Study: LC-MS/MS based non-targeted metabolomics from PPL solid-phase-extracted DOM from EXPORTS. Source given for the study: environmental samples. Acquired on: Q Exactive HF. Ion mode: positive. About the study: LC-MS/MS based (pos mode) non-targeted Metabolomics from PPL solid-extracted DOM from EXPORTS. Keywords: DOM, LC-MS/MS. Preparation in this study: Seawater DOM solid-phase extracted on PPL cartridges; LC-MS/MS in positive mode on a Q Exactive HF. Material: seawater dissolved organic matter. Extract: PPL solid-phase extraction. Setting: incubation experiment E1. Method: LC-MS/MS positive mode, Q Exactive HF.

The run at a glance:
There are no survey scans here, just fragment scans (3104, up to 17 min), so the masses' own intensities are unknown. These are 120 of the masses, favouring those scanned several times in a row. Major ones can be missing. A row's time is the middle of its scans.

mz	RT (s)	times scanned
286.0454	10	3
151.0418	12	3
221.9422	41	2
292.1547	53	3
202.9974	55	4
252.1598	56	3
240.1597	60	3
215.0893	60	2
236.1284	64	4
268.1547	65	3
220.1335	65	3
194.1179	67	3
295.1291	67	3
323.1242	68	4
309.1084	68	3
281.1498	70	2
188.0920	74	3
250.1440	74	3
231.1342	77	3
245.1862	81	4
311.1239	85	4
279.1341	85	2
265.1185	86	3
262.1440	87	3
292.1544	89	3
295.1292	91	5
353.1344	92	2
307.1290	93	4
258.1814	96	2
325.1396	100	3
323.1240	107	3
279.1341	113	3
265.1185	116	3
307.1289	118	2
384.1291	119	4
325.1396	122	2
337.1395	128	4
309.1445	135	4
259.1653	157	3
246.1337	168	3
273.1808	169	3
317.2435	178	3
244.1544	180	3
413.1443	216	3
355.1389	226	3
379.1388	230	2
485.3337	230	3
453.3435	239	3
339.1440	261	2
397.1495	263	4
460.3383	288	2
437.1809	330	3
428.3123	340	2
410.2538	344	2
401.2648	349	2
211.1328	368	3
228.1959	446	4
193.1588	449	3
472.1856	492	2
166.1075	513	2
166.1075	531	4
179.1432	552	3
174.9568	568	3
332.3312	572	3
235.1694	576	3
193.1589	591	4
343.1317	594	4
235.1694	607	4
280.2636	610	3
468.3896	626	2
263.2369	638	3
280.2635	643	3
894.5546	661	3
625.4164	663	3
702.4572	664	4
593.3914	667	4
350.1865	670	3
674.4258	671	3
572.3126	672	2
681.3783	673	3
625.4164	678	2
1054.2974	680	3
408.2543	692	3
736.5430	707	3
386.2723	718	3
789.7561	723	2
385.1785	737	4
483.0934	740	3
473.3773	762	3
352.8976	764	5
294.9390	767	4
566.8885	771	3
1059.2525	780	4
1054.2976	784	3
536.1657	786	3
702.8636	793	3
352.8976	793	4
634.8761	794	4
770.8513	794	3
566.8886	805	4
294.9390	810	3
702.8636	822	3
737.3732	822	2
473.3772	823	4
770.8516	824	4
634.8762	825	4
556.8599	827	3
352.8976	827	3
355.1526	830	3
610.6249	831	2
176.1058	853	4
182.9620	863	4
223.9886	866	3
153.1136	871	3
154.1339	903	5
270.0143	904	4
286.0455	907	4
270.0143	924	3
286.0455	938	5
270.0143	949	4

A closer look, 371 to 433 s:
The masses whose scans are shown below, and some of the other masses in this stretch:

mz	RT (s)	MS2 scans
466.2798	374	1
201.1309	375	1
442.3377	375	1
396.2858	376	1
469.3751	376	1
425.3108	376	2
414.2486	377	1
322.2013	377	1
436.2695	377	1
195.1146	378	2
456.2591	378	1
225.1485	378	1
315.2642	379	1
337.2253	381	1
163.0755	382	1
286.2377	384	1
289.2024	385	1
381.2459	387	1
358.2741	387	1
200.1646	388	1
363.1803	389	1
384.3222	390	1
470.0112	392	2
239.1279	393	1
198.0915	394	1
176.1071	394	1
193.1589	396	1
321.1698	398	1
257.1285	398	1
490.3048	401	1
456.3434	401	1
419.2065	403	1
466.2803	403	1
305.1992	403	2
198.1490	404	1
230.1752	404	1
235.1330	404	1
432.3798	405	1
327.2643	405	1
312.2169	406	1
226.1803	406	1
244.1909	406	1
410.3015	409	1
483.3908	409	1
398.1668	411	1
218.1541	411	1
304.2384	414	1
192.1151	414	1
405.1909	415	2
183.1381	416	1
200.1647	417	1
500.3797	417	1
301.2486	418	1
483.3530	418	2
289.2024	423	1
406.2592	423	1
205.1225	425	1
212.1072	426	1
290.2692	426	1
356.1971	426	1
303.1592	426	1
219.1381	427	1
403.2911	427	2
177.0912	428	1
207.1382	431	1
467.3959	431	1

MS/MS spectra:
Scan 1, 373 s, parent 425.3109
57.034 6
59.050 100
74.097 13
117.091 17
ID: C21H44O8, seen as [M+H]+; assigned to PPG (7), CC(O)COC(C)COC(C)COC(C)COC(C)COC(C)COC(C)CO. Confidence 0.96.
Structure candidates for C21H44O8 [M+H]+, most likely first:
- PPG (7), CC(O)COC(C)COC(C)COC(C)COC(C)COC(C)COC(C)CO, p=0.96
- none of these, p=0.04
Annotated peaks:
- 57.034 = C3H5O+
- 59.050 = C3H7O+
- 117.091 = C6H13O2+

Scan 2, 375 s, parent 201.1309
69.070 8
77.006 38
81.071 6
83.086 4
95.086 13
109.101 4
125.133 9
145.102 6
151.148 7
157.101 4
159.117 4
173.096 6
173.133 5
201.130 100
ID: Ion formula C11H21OS+; adduct and structure open. Confidence 0.95.
Annotated peaks:
- 69.070 = C5H9+ (C6H12OS lost)
- 77.006 = C2H5OS+ (C9H16 lost)
- 81.071 = C6H9+ (C5H12OS lost)
- 83.086 = C6H11+ (C5H10OS lost)
- 95.086 = C7H11+ (C4H10OS lost)
- 109.101 = C8H13+ (C3H8OS lost)
- 125.133 = C9H17+ (C2H4OS lost)
- 151.148 = C11H19+ (H2OS lost)
- 201.130 = precursor

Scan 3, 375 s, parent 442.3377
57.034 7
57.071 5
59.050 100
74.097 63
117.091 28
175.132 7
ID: Appears at about the same time as scan 1, and together they fit one molecule, C21H44O8, as [M+H]+ there and [M+NH4]+ here. The ion is then C21H48NO8+.
Annotated peaks:
- 57.034 = C3H5O+
- 57.071 = C4H9+
- 59.050 = C3H7O+
- 117.091 = C6H13O2+
- 175.132 = C9H19O3+

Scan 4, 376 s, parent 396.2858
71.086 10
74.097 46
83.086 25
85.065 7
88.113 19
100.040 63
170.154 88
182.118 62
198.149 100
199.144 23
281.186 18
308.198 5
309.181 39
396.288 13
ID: Ion formula C21H38N3O4+; adduct and structure open. Confidence 0.97.
Annotated peaks:
- 71.086 = C5H11+
- 74.097 = C4H12N+
- 83.086 = C6H11+
- 85.065 = C5H9O+
- 88.113 = C5H14N+
- 100.040 = C4H6NO2+
- 170.154 = C10H20NO+
- 182.118 = C10H16NO2+
- 198.149 = C11H20NO2+ (C10H18N2O2 lost)
- 199.144 = C10H19N2O2+ (C11H19NO2 lost)
- 281.186 = C15H25N2O3+ (C6H13NO lost)
- 308.198 = C16H26N3O3+ (C5H12O lost)
- 396.288 = precursor

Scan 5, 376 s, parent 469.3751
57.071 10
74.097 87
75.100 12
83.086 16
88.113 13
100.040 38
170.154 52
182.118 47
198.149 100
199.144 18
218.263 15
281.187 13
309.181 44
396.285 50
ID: Fragments with one fitting formula: 170.154 C10H20NO+, 100.040 C4H6NO2+, 88.113 C5H14N+, 83.086 C6H11+, 74.097 C4H12N+. Formula: undetermined. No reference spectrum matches.

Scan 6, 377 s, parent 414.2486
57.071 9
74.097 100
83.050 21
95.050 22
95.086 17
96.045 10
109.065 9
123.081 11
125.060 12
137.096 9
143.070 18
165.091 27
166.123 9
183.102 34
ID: Ion formula C21H36NO7+; adduct and structure open. Confidence 0.99.
Annotated peaks:
- 57.071 = C4H9+
- 74.097 = C4H12N+
- 83.050 = C5H7O+
- 95.050 = C6H7O+
- 95.086 = C7H11+
- 96.045 = C5H6NO+
- 109.065 = C7H9O+
- 123.081 = C8H11O+
- 125.060 = C7H9O2+
- 137.096 = C9H13O+
- 143.070 = C7H11O3+
- 165.091 = C10H13O2+
- 166.123 = C10H16NO+
- 183.102 = C10H15O3+

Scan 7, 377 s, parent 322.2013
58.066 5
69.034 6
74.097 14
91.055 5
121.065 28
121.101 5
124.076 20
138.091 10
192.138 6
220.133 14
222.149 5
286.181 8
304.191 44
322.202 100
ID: Ion formula C18H28NO4+; adduct and structure open. Confidence 0.99.
Annotated peaks:
- 58.066 = C3H8N+
- 69.034 = C4H5O+
- 74.097 = C4H12N+
- 91.055 = C7H7+
- 121.065 = C8H9O+
- 121.101 = C9H13+
- 124.076 = C7H10NO+ (C11H18O3 lost)
- 138.091 = C8H12NO+ (C10H16O3 lost)
- 192.138 = C12H18NO+ (C6H10O3 lost)
- 220.133 = C13H18NO2+ (C5H10O2 lost)
- 222.149 = C13H20NO2+ (C5H8O2 lost)
- 286.181 = C18H24NO2+ (2 H2O lost)
- 304.191 = C18H26NO3+ (H2O lost)
- 322.202 = precursor

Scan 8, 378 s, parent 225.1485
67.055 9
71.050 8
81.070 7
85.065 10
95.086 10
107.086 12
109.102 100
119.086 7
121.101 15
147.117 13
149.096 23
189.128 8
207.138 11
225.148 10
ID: Level 3: related to the [M+H]+ ion of 7-methylidene-10-oxo-4-propan-2-ylundec-5-enoic acid, C=C(C=CC(CCC(=O)O)C(C)C)CCC(C)=O, with -C2H4 (-28.0313 Da). Formula C13H20O3, [M+H]+. The scaffold is a hypothesis.
Annotated peaks:
- 67.055 = C5H7+ (C8H14O3 lost)
- 81.070 = C6H9+ (C7H12O3 lost)
- 85.065 = C5H9O+ (C8H12O2 lost)
- 95.086 = C7H11+ (C6H10O3 lost)
- 107.086 = C8H11+ (C5H10O3 lost)
- 109.102 = C8H13+ (C5H8O3 lost)
- 119.086 = C9H11+ (C4H10O3 lost)
- 121.101 = C9H13+ (C4H8O3 lost)
- 147.117 = C11H15+ (C2H6O3 lost)
- 149.096 = C10H13O+ (C3H8O2 lost)
- 189.128 = C13H17O+ (2 H2O lost)
- 225.148 = precursor

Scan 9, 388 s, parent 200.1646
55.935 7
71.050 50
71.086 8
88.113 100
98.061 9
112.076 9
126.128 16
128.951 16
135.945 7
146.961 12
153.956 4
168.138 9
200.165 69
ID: Likely formula C11H21NO2 ([M+H]+, ion C11H22NO2+). Confidence 0.90.
Annotated peaks:
- 71.050 = C4H7O+ (C7H15NO lost)
- 71.086 = C5H11+ (C6H11NO2 lost)
- 88.113 = C5H14N+ (C6H8O2 lost)
- 98.061 = C5H8NO+ (C6H14O lost)
- 112.076 = C6H10NO+ (C5H12O lost)
- 126.128 = C8H16N+ (C3H6O2 lost)
- 168.138 = C10H18NO+ (CH4O lost)
- 200.165 = precursor

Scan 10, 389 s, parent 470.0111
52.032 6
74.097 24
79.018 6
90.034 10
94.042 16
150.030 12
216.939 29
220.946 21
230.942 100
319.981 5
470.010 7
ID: C19H13IN5O2, seen as [M]+. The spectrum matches Iodonitrotetrazolium, O=[N+]([O-])c1ccc(-[n+]2nc(-c3ccccc3)nn2-c2ccc(I)cc2)cc1 (MSI level 2).

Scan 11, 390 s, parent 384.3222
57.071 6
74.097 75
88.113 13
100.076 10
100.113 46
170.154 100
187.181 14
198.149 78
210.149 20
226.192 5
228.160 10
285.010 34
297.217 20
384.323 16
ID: Likely formula C21H41N3O3 ([M+H]+, ion C21H42N3O3+). A better scan would help confirm this. Confidence 0.90.
Annotated peaks:
- 57.071 = C4H9+
- 74.097 = C4H12N+
- 88.113 = C5H14N+
- 100.076 = C5H10NO+
- 100.113 = C6H14N+
- 170.154 = C10H20NO+
- 187.181 = C10H23N2O+ (C11H19NO2 lost)
- 198.149 = C11H20NO2+ (C10H22N2O lost)
- 210.149 = C12H20NO2+ (C9H22N2O lost)
- 226.192 = C12H24N3O+ (C9H18O2 lost)
- 228.160 = C12H22NO3+ (C9H20N2 lost)
- 297.217 = C16H29N2O3+ (C5H13N lost)
- 384.323 = precursor

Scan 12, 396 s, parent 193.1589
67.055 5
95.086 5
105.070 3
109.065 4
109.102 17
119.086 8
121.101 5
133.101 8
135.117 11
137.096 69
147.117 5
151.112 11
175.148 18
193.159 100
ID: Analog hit: Cashmeran | CC1C(C)(C)C2=C(C(=O)CCC2)C1(C)C | [M+H]+ | delta -14.0157 | -CH2. Formula C13H20O, [M+H]+. Suggests one CH2 fewer (demethylated form or lower homolog). The scaffold is a hypothesis.
Annotated peaks:
- 67.055 = C5H7+ (C8H14O lost)
- 95.086 = C7H11+ (C6H10O lost)
- 105.070 = C8H9+ (C5H12O lost)
- 109.065 = C7H9O+ (C6H12 lost)
- 109.102 = C8H13+ (C5H8O lost)
- 119.086 = C9H11+ (C4H10O lost)
- 121.101 = C9H13+ (C4H8O lost)
- 133.101 = C10H13+ (C3H8O lost)
- 135.117 = C10H15+ (C3H6O lost)
- 137.096 = C9H13O+ (C4H8 lost)
- 147.117 = C11H15+ (C2H6O lost)
- 151.112 = C10H15O+ (C3H6 lost)
- 175.148 = C13H19+ (H2O lost)
- 193.159 = precursor

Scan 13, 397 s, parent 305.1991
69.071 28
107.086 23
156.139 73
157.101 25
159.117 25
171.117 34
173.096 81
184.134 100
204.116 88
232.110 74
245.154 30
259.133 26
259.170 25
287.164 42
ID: Fragments with one fitting formula: 171.117 C13H15+, 159.117 C12H15+, 157.101 C12H13+, 156.139 C9H18NO+, 107.086 C8H11+. Formula: undetermined. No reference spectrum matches.

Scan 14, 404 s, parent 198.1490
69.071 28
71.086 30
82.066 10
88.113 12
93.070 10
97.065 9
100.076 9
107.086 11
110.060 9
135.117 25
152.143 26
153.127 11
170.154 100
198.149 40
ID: Ion formula C11H20NO2+; adduct and structure open. Confidence 1.00.
Annotated peaks:
- 69.071 = C5H9+ (C6H11NO2 lost)
- 71.086 = C5H11+ (C6H9NO2 lost)
- 82.066 = C5H8N+ (C6H12O2 lost)
- 88.113 = C5H14N+ (C6H6O2 lost)
- 93.070 = C7H9+ (C4H11NO2 lost)
- 97.065 = C6H9O+ (C5H11NO lost)
- 100.076 = C5H10NO+ (C6H10O lost)
- 107.086 = C8H11+ (C3H9NO2 lost)
- 110.060 = C6H8NO+ (C5H12O lost)
- 135.117 = C10H15+ (CH5NO2 lost)
- 152.143 = C10H18N+ (CH2O2 lost)
- 153.127 = C10H17O+ (CH3NO lost)
- 170.154 = C10H20NO+ (CO lost)
- 198.149 = precursor

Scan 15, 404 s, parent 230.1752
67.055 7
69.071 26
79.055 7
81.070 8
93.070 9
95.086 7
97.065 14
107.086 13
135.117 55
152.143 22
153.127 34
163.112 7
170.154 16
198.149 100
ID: Likely formula C12H23NO3 ([M+H]+, ion C12H24NO3+). Confidence 0.99.
Annotated peaks:
- 67.055 = C5H7+ (C7H17NO3 lost)
- 69.071 = C5H9+ (C7H15NO3 lost)
- 79.055 = C6H7+
- 81.070 = C6H9+ (C6H15NO3 lost)
- 93.070 = C7H9+
- 95.086 = C7H11+ (C5H13NO3 lost)
- 97.065 = C6H9O+ (C6H15NO2 lost)
- 107.086 = C8H11+
- 135.117 = C10H15+
- 152.143 = C10H18N+ (C2H6O3 lost)
- 153.127 = C10H17O+ (C2H7NO2 lost)
- 163.112 = C11H15O+
- 170.154 = C10H20NO+ (C2H4O2 lost)
- 198.149 = C11H20NO2+ (CH4O lost)

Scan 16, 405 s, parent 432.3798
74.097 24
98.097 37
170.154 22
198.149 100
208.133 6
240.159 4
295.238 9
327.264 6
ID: Candidate ion formulas, none certain: C23H50N3O4+ 0.56. Assuming C23H50N3O4+: fragments: 208.133 C12H18NO2+, 198.149 C11H20NO2+, 170.154 C10H20NO+, 98.097 C6H12N+, 74.097 C4H12N+. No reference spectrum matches.

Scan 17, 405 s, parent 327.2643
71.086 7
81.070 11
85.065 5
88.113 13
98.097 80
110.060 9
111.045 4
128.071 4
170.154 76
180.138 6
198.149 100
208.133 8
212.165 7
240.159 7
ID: Likely formula C18H34N2O3 ([M+H]+, ion C18H35N2O3+). Confidence 0.89.
Annotated peaks:
- 71.086 = C5H11+
- 81.070 = C6H9+
- 85.065 = C5H9O+
- 88.113 = C5H14N+
- 98.097 = C6H12N+
- 110.060 = C6H8NO+
- 111.045 = C6H7O2+
- 128.071 = C6H10NO2+ (C12H25NO lost)
- 170.154 = C10H20NO+ (C8H15NO2 lost)
- 180.138 = C11H18NO+ (C7H17NO2 lost)
- 198.149 = C11H20NO2+ (C7H15NO lost)
- 212.165 = C12H22NO2+ (C6H13NO lost)
- 240.159 = C13H22NO3+ (C5H13N lost)

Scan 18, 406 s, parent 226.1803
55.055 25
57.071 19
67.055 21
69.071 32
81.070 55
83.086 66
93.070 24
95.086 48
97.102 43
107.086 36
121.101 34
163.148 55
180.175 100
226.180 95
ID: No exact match. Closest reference: FA 13:1;O2 ([M+H-H2O]+ 227.1642), shifted by -0.9840 (+HN -O). That gives C13H24NO2+. Suggests O replaced by NH (such as acid to amide). The formula is firmer than the structure.
Annotated peaks:
- 55.055 = C4H7+ (C9H17NO2 lost)
- 57.071 = C4H9+ (C9H15NO2 lost)
- 67.055 = C5H7+ (C8H17NO2 lost)
- 69.071 = C5H9+ (C8H15NO2 lost)
- 81.070 = C6H9+ (C7H15NO2 lost)
- 83.086 = C6H11+ (C7H13NO2 lost)
- 93.070 = C7H9+ (C6H15NO2 lost)
- 95.086 = C7H11+ (C6H13NO2 lost)
- 97.102 = C7H13+ (C6H11NO2 lost)
- 107.086 = C8H11+ (C5H13NO2 lost)
- 121.101 = C9H13+ (C4H11NO2 lost)
- 163.148 = C12H19+ (CH5NO2 lost)
- 180.175 = C12H22N+ (CH2O2 lost)
- 226.180 = precursor

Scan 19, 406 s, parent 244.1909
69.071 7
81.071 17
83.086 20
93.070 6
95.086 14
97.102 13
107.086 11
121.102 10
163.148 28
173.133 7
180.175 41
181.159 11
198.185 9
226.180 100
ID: Likely formula C13H25NO3 ([M+H]+, ion C13H26NO3+). Confidence 0.98. Class: Fatty Acyls.
Structure candidates for C13H25NO3 [M+H]+, most likely first:
- 13-amino-13-oxotridecanoic acid, NC(=O)CCCCCCCCCCCC(=O)O (in silico), p=0.21
- none of these, p=0.79
Annotated peaks:
- 69.071 = C5H9+ (C8H17NO3 lost)
- 81.071 = C6H9+ (C7H17NO3 lost)
- 83.086 = C6H11+ (C7H15NO3 lost)
- 93.070 = C7H9+
- 95.086 = C7H11+ (C6H15NO3 lost)
- 97.102 = C7H13+ (C6H13NO3 lost)
- 107.086 = C8H11+
- 121.102 = C9H13+
- 163.148 = C12H19+
- 173.133 = C13H17+
- 180.175 = C12H22N+ (CH2O2 + H2O lost)
- 181.159 = C12H21O+ (CH5NO2 lost)
- 198.185 = C12H24NO+ (CH2O2 lost)
- 226.180 = C13H24NO2+ (H2O lost)

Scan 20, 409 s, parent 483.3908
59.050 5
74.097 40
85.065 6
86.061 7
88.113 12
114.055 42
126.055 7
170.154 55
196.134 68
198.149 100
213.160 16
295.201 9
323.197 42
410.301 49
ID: Fragments with one fitting formula: 170.154 C10H20NO+, 126.055 C6H8NO2+, 114.055 C5H8NO2+, 88.113 C5H14N+, 86.061 C4H8NO+, 85.065 C5H9O+, 74.097 C4H12N+. Candidate ion formulas, none certain: C26H51N4O4+ 0.36. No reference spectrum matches.

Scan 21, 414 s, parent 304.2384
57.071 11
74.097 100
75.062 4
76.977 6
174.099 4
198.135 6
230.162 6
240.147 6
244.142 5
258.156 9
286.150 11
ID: Fragments with one fitting formula: 74.097 C4H12N+. Candidate ion formulas, none certain: C18H30N3O+ 0.19. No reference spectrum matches.

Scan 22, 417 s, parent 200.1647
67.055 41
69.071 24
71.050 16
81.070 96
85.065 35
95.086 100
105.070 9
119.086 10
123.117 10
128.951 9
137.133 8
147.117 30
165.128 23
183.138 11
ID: Ion formula C11H22NO2+; adduct and structure open. Confidence 0.96.
Annotated peaks:
- 67.055 = C5H7+ (C6H15NO2 lost)
- 69.071 = C5H9+ (C6H13NO2 lost)
- 71.050 = C4H7O+ (C7H15NO lost)
- 81.070 = C6H9+ (C5H13NO2 lost)
- 85.065 = C5H9O+ (C6H13NO lost)
- 95.086 = C7H11+ (C4H11NO2 lost)
- 105.070 = C8H9+
- 119.086 = C9H11+
- 123.117 = C9H15+ (C2H7NO2 lost)
- 137.133 = C10H17+ (CH5NO2 lost)
- 147.117 = C11H15+ (2 H2O + NH3 lost)
- 165.128 = C11H17O+ (H2O + NH3 lost)
- 183.138 = C11H19O2+ (NH3 lost)

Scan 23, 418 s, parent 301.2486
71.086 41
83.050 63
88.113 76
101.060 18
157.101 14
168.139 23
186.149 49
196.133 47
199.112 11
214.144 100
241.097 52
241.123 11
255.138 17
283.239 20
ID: Likely formula C16H32N2O3 ([M+H]+, ion C16H33N2O3+). Confidence 0.96.
Annotated peaks:
- 71.086 = C5H11+
- 83.050 = C5H7O+
- 88.113 = C5H14N+
- 101.060 = C5H9O2+
- 157.101 = C12H13+
- 168.139 = C10H18NO+ (C6H15NO2 lost)
- 186.149 = C10H20NO2+ (C6H13NO lost)
- 214.144 = C11H20NO3+ (C5H13N lost)
- 283.239 = C16H31N2O2+ (H2O lost)

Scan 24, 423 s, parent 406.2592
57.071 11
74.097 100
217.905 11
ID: Candidate ion formulas, none certain: C23H36NO5+ 0.62. Assuming C23H36NO5+: assigned ions: 74.097 C4H12N+, 57.071 C4H9+. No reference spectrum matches.

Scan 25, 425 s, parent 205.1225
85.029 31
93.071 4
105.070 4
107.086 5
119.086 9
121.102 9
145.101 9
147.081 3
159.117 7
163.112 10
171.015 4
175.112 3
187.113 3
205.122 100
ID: Ion formula C13H17O2+; adduct and structure open. Confidence 1.00.
Annotated peaks:
- 85.029 = C4H5O2+ (C9H12 lost)
- 93.071 = C7H9+ (C6H8O2 lost)
- 105.070 = C8H9+ (C5H8O2 lost)
- 107.086 = C8H11+ (C5H6O2 lost)
- 119.086 = C9H11+ (C4H6O2 lost)
- 121.102 = C9H13+ (C4H4O2 lost)
- 145.101 = C11H13+ (C2H4O2 lost)
- 147.081 = C10H11O+ (C3H6O lost)
- 159.117 = C12H15+ (CH2O2 lost)
- 163.112 = C11H15O+ (C2H2O lost)
- 175.112 = C12H15O+ (CH2O lost)
- 187.113 = C13H15O+ (H2O lost)
- 205.122 = precursor

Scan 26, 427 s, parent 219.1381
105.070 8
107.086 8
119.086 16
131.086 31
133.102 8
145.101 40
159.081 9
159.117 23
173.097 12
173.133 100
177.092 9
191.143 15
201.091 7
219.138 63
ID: Ion formula C14H19O2+; adduct and structure open. Confidence 1.00.
Annotated peaks:
- 105.070 = C8H9+ (C6H10O2 lost)
- 107.086 = C8H11+ (C6H8O2 lost)
- 119.086 = C9H11+ (C5H8O2 lost)
- 131.086 = C10H11+ (C4H8O2 lost)
- 133.102 = C10H13+ (C4H6O2 lost)
- 145.101 = C11H13+ (C3H6O2 lost)
- 159.081 = C11H11O+ (C3H8O lost)
- 159.117 = C12H15+ (C2H4O2 lost)
- 173.097 = C12H13O+ (C2H6O lost)
- 173.133 = C13H17+ (CH2O2 lost)
- 177.092 = C11H13O2+ (C3H6 lost)
- 191.143 = C13H19O+ (CO lost)
- 219.138 = precursor

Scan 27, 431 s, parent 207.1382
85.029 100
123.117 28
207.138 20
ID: Ion formula C13H19O2+; adduct and structure open. Confidence 1.00.
Annotated peaks:
- 85.029 = C4H5O2+ (C9H14 lost)
- 123.117 = C9H15+ (C4H4O2 lost)
- 207.138 = precursor

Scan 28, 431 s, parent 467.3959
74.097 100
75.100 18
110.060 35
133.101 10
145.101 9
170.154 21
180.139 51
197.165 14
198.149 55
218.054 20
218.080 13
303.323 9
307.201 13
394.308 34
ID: Fragments with one fitting formula: 170.154 C10H20NO+, 145.101 C11H13+, 110.060 C6H8NO+, 74.097 C4H12N+. Candidate ion formulas, none certain: C26H51N4O3+ 0.39. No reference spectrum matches.

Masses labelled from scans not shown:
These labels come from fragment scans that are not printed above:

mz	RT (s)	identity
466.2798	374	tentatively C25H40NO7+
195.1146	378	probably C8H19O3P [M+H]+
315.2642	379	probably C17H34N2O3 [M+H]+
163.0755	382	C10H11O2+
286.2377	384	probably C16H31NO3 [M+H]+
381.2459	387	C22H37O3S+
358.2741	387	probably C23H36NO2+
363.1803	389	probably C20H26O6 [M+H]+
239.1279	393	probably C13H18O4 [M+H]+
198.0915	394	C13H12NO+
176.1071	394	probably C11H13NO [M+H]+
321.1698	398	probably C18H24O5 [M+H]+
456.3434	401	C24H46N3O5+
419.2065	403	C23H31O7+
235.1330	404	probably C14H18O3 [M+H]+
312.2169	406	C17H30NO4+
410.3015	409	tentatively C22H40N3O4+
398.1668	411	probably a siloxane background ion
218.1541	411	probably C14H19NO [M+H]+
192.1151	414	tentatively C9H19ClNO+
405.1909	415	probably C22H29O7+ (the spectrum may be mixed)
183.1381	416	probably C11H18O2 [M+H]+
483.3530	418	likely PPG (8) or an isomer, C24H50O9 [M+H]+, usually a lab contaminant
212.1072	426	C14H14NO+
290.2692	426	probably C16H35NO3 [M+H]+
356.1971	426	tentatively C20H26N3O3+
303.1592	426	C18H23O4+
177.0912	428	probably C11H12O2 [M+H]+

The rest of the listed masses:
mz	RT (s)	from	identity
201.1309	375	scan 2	C11H21OS+
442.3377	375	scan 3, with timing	probably [M+NH4]+ of the molecule that gives 425.3108 (PPG (7)), usually a lab contaminant
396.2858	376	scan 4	C21H38N3O4+
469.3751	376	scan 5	unknown
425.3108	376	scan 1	PPG (7), C21H44O8 [M+H]+, usually a lab contaminant
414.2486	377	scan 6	C21H36NO7+
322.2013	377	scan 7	C18H28NO4+
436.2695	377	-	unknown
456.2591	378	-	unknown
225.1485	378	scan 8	probably C13H20O3 [M+H]+
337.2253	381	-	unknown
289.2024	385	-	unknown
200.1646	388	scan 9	probably C11H21NO2 [M+H]+
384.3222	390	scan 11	probably C21H41N3O3 [M+H]+
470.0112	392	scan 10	putatively Iodonitrotetrazolium, C19H13IN5O2 [M]+
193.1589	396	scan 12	probably C13H20O [M+H]+
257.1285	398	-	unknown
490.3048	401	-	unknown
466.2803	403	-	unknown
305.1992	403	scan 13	unknown
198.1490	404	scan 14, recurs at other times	C11H20NO2+ (perhaps background, or a peak's tail)
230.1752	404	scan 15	probably C12H23NO3 [M+H]+
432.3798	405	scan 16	unknown
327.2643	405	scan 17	probably C18H34N2O3 [M+H]+
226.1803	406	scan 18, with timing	probably [M+H-H2O]+ of the molecule that gives 244.1909 (C13H25NO3)
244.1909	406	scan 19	probably C13H25NO3 [M+H]+
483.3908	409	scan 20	unknown
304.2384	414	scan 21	unknown
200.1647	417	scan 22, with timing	probably [M+NH4]+ of the molecule that gives 183.1381 (C11H18O2)
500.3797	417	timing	probably [M+NH4]+ of the molecule that gives 483.3530 (likely PPG (8) or an isomer), usually a lab contaminant
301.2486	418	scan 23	probably C16H32N2O3 [M+H]+
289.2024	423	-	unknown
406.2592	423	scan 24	unknown
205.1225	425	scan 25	C13H17O2+
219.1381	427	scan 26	C14H19O2+
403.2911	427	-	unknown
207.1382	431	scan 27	C13H19O2+
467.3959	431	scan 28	unknown

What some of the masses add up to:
- At 376 s, 2 masses probably come from one molecule, PPG (7) (C21H44O8), usually a lab contaminant: 425.3108 [M+H]+ and 442.3377 [M+NH4]+.
- At 406 s, 2 masses probably come from one molecule, C13H25NO3: 244.1909 [M+H]+ and 226.1803 [M+H-H2O]+.
- At 416 s, 2 masses probably come from one molecule, C11H18O2: 183.1381 [M+H]+ and 200.1647 [M+NH4]+.
- At 418 s, 2 masses probably come from one molecule, likely PPG (8) or an isomer (C24H50O9), usually a lab contaminant: 483.3530 [M+H]+ and 500.3797 [M+NH4]+.